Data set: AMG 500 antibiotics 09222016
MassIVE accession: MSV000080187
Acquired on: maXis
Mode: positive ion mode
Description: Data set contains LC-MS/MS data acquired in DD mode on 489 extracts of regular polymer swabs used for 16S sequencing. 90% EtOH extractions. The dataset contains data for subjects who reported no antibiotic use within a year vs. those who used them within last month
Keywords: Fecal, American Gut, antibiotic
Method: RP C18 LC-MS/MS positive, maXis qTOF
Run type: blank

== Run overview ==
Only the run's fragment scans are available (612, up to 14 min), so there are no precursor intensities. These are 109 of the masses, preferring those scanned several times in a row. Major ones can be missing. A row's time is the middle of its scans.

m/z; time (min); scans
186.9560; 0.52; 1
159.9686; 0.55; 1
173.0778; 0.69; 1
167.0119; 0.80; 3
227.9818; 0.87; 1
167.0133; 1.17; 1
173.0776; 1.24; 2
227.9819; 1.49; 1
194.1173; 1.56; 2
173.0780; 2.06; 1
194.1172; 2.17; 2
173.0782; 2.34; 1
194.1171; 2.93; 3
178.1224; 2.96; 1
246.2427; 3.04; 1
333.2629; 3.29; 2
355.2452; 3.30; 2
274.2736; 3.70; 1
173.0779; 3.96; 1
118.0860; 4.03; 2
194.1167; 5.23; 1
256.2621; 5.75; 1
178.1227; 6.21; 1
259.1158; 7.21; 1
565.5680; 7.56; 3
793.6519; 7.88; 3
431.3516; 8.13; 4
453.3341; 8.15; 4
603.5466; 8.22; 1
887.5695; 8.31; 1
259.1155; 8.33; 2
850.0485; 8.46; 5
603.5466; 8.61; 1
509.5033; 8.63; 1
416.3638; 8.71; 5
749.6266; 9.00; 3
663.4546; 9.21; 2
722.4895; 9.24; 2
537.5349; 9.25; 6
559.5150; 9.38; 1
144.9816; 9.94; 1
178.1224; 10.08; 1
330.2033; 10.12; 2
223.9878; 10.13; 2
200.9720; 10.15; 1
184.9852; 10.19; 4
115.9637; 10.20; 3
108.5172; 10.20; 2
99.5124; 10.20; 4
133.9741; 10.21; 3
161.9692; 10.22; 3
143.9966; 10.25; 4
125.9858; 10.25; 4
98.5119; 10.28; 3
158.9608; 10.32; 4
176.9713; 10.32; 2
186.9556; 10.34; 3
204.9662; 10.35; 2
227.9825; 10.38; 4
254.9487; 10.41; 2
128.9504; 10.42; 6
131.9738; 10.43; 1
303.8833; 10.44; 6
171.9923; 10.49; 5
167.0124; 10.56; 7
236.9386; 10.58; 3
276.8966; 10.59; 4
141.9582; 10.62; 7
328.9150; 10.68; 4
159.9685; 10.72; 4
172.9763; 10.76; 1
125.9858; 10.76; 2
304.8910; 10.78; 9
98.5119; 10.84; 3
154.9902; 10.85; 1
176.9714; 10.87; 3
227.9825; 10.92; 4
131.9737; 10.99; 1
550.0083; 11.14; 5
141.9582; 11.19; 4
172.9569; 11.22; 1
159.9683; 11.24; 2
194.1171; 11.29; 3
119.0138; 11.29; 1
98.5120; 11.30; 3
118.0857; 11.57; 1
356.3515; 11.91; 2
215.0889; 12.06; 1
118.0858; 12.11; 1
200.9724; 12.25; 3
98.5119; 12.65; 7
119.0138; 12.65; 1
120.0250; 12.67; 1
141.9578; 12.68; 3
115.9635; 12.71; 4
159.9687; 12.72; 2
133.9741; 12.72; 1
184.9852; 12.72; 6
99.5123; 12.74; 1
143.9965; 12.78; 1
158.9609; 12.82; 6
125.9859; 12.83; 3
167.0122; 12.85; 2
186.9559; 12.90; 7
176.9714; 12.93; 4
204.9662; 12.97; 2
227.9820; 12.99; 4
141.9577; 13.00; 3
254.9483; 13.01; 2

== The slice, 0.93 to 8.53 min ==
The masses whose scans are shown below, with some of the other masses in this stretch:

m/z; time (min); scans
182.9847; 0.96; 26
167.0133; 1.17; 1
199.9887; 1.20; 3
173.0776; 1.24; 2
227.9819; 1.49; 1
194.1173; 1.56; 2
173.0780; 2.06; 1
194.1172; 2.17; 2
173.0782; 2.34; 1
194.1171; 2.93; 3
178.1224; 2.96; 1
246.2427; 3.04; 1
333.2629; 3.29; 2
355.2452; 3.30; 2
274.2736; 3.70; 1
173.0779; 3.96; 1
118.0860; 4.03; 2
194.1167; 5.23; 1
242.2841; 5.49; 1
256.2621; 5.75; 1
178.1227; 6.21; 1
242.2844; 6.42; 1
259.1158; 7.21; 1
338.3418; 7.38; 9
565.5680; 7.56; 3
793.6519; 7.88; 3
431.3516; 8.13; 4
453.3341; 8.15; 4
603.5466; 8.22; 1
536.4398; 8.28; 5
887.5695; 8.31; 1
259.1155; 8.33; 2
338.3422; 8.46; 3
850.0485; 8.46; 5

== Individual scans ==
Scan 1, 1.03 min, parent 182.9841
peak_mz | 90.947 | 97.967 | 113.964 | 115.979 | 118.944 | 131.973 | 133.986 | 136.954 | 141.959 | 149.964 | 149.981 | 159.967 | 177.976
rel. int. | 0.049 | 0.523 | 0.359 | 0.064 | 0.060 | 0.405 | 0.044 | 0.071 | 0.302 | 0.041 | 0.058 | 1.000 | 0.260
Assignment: Reads as inorganic or metal-containing ion. Estimated probability 0.80.

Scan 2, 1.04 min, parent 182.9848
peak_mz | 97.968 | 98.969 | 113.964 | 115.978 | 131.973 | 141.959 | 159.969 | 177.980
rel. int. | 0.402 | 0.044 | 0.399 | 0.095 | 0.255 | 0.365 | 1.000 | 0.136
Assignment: Reads as inorganic or metal-containing ion. Estimated probability 0.80.

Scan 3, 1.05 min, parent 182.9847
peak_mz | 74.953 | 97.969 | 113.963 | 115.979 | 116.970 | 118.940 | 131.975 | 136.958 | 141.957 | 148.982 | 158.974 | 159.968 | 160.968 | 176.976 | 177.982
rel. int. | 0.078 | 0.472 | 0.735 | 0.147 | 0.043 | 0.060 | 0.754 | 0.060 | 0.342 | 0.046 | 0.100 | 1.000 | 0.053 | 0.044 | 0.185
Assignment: Reads as inorganic or metal-containing ion. Estimated probability 0.80.

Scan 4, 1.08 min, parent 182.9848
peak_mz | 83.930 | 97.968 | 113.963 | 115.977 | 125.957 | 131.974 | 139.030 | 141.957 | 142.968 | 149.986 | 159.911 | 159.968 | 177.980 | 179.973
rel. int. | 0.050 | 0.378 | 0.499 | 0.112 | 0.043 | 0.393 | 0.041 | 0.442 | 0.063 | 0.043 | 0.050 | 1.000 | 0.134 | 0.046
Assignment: Reads as inorganic or metal-containing ion. Estimated probability 0.80.

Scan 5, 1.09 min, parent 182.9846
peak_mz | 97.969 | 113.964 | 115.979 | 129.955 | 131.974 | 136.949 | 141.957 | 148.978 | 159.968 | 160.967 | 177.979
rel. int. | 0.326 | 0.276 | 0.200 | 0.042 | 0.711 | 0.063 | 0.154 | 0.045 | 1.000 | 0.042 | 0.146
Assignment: Reads as inorganic or metal-containing ion. Estimated probability 0.80.

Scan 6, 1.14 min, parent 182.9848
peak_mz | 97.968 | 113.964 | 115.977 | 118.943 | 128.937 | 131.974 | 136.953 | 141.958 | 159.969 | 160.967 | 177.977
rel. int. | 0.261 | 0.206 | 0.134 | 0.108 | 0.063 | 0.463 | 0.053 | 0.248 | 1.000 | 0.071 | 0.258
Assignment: Reads as inorganic or metal-containing ion. Estimated probability 0.80.

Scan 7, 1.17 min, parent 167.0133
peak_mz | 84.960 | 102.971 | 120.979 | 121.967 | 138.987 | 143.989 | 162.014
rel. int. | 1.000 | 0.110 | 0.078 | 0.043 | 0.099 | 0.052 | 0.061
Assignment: Reads as inorganic or metal-containing ion. Estimated probability 0.80.

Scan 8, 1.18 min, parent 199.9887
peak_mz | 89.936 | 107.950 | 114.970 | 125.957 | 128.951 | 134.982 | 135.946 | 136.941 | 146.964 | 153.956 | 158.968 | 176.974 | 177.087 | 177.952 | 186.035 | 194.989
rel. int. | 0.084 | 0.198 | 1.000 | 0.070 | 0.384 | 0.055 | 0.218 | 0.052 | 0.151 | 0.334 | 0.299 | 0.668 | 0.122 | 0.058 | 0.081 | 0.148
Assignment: Reads as inorganic or metal-containing ion. This scan alone may not settle the call. Estimated probability 0.78.

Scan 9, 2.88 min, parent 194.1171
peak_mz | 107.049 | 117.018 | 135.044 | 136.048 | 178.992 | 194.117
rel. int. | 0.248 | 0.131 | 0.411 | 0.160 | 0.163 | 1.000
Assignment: Ion formula C11H16NO2+; adduct and structure open. Estimated probability 0.99.
Peak assignments:
- m/z 107.049 C7H7O+ (C4H9NO lost)
- m/z 135.044 C8H7O2+ (C3H9N lost)
- m/z 194.117 C11H16NO2+ precursor

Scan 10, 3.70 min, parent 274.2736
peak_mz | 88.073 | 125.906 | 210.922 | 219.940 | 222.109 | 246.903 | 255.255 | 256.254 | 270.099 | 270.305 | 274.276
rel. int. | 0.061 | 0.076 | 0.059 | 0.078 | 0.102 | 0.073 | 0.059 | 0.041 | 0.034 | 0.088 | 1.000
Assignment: Ion formula probably C16H36NO2+.

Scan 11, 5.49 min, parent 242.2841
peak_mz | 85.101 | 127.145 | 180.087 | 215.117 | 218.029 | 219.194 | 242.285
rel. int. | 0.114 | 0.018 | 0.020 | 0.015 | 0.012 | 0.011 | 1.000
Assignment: Ion formula C16H36N+; adduct and structure open. Estimated probability 1.00. Class: Organonitrogen compounds.
Peak assignments:
- m/z 85.101 C6H13+
- m/z 242.285 C16H36N+ precursor

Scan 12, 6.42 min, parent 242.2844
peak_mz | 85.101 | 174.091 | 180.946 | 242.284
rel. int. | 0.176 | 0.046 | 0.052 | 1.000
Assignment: Ion formula C16H36N+; adduct and structure open. Estimated probability 1.00. Class: Organonitrogen compounds.
Peak assignments:
- m/z 85.101 C6H13+
- m/z 242.284 C16H36N+ precursor

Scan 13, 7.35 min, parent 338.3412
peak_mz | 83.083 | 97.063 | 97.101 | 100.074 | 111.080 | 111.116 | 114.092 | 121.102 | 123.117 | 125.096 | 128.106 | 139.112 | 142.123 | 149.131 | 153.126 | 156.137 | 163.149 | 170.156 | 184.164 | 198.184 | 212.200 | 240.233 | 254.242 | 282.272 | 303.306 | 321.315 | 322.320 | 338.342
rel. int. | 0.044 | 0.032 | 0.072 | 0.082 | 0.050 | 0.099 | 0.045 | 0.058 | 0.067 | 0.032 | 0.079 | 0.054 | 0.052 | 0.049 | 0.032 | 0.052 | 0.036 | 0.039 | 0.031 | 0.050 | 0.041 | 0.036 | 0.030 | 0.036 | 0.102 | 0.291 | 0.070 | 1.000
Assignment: Likely formula C22H43NO ([M+H]+, ion C22H44NO+). Estimated probability 0.95. Class: Fatty Acyls.
Peak assignments:
- m/z 97.101 C7H13+
- m/z 111.080 C7H11O+
- m/z 114.092 C6H12NO+
- m/z 121.102 C9H13+
- m/z 123.117 C9H15+
- m/z 125.096 C8H13O+
- m/z 128.106 C7H14NO+
- m/z 139.112 C9H15O+
- m/z 142.123 C8H16NO+
- m/z 198.184 C12H24NO+
- m/z 212.200 C13H26NO+
- m/z 240.233 C15H30NO+ (C7H14 lost)
- m/z 303.306 C22H39+ (H2O + NH3 lost)
- m/z 321.315 C22H41O+ (NH3 lost)
- m/z 338.342 C22H44NO+ precursor

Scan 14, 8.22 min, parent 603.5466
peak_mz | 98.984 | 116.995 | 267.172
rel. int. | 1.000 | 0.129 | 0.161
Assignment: Formula candidates: C36H76O4P+, score 0.30. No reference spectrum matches.

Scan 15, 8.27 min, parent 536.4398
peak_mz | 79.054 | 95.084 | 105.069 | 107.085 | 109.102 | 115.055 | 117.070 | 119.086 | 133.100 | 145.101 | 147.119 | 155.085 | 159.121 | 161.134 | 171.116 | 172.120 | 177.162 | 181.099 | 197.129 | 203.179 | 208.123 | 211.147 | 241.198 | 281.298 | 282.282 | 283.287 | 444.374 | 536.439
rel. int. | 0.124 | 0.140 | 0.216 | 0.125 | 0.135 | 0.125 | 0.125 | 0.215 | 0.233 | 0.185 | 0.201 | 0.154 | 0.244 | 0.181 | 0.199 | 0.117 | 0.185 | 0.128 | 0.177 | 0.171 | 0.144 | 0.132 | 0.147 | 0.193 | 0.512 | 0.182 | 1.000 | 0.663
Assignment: No confident formula. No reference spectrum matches.

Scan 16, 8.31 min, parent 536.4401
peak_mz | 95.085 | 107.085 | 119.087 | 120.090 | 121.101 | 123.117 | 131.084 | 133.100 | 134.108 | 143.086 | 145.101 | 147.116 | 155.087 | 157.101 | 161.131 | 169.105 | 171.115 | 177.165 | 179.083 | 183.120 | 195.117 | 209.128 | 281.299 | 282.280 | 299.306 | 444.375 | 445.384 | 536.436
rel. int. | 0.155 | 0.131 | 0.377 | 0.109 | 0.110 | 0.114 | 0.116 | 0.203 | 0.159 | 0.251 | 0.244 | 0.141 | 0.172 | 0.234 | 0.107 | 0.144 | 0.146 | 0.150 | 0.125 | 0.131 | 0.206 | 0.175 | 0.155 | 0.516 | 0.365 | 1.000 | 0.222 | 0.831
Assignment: No confident formula. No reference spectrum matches.

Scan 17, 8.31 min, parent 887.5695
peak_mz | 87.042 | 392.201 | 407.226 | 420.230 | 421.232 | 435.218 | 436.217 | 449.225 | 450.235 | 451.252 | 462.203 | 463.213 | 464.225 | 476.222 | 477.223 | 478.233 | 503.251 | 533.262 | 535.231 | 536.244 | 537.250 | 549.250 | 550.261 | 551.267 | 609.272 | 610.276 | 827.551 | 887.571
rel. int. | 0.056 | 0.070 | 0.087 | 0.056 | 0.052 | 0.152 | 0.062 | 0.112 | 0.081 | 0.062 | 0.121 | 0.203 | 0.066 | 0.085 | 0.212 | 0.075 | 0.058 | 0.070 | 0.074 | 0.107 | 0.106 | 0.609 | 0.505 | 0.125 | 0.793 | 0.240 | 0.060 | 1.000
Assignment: Ion formula probably C55H75N4O6+. The call may need more than this one scan. Estimated probability 0.55.
Peak assignments:
- m/z 392.201 C28H26NO+
- m/z 407.226 C20H31N4O5+
- m/z 421.232 C22H33N2O6+
- m/z 449.225 C35H29+
- m/z 450.235 C35H30+•
- m/z 451.252 C22H35N4O6+
- m/z 476.222 C32H30NO3+
- m/z 477.223 C36H29O+
- m/z 478.233 C27H32N3O5+
- m/z 503.251 C30H35N2O5+
- m/z 533.262 C31H37N2O6+
- m/z 535.231 C32H31N4O4+
- m/z 536.244 C34H34NO5+
- m/z 537.250 C32H33N4O4+
- m/z 549.250 C33H33N4O4+
- m/z 550.261 C35H36NO5+
- m/z 609.272 C35H37N4O6+
- m/z 827.551 C53H71N4O4+ (C2H4O2 lost)
- m/z 887.571 C55H75N4O6+ precursor

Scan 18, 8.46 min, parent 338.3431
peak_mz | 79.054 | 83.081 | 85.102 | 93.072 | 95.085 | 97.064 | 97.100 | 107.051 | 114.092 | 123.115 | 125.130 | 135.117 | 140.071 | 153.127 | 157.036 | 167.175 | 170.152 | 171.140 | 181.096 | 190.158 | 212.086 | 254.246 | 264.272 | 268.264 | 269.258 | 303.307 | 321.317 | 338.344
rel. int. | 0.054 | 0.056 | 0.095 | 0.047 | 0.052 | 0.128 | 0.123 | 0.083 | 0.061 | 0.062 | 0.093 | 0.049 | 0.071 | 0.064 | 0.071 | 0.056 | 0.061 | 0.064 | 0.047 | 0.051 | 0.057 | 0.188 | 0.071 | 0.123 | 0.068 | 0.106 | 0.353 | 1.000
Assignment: Mass differences fit NH3 to 321.317, H2O + NH3 to 303.307. No confident formula. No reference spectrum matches.

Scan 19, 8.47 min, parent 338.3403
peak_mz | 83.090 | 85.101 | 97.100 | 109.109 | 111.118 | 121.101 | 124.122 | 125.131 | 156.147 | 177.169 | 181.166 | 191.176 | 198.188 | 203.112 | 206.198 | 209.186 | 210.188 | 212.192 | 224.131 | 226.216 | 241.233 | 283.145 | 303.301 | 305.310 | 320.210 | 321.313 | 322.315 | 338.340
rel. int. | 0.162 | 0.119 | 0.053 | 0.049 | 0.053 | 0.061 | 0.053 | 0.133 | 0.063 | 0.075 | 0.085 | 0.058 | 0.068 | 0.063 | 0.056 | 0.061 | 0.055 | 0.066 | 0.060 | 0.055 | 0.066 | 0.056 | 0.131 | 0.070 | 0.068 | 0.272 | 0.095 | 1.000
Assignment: Ion formula probably C22H44NO+.

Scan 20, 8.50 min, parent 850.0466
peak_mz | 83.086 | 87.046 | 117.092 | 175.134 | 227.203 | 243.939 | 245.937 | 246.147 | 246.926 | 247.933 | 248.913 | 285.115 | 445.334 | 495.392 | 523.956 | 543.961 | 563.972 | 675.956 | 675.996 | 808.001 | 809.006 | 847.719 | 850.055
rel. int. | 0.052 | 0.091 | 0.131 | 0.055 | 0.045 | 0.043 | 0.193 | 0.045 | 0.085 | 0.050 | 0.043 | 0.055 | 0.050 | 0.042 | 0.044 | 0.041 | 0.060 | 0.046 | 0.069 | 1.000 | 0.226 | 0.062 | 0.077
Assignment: Mass differences fit C3H6 to 808.001. No confident formula. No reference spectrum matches.

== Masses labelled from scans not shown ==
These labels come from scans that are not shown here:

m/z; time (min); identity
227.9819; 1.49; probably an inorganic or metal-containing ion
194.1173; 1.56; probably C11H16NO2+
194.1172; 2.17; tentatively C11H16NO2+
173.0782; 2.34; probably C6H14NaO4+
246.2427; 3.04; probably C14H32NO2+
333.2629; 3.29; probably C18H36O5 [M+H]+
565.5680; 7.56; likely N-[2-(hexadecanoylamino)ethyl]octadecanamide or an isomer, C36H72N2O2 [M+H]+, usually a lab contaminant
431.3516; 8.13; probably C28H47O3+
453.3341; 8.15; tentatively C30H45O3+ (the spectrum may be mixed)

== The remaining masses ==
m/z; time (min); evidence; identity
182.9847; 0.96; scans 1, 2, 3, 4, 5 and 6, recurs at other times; probably an inorganic or metal-containing ion (perhaps background, or a peak's tail)
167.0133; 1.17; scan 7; probably an inorganic or metal-containing ion
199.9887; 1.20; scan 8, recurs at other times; probably an inorganic or metal-containing ion (perhaps background, or a peak's tail)
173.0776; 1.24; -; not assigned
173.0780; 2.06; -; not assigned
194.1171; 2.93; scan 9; C11H16NO2+
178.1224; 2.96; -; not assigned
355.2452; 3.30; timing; probably [M+Na]+ of the molecule that gives 333.2629 (C18H36O5)
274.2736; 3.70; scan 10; tentatively C16H36NO2+
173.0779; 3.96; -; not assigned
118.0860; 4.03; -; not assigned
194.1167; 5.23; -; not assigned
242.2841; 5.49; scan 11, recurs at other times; C16H36N+ (perhaps background, or a peak's tail)
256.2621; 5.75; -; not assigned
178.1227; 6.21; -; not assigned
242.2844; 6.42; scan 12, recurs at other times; C16H36N+ (perhaps background, or a peak's tail)
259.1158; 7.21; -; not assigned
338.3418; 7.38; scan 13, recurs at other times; probably C22H43NO [M+H]+ (perhaps background, or a peak's tail)
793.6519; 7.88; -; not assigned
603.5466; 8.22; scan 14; not assigned
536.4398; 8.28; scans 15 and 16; not assigned
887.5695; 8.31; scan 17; tentatively C55H75N4O6+
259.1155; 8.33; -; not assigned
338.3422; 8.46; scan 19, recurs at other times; tentatively C22H44NO+ (perhaps background, or a peak's tail)
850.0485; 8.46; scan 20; not assigned

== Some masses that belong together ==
- At 3.29 min, 2 masses probably come from one molecule, C18H36O5: 333.2629 [M+H]+ and 355.2452 [M+Na]+.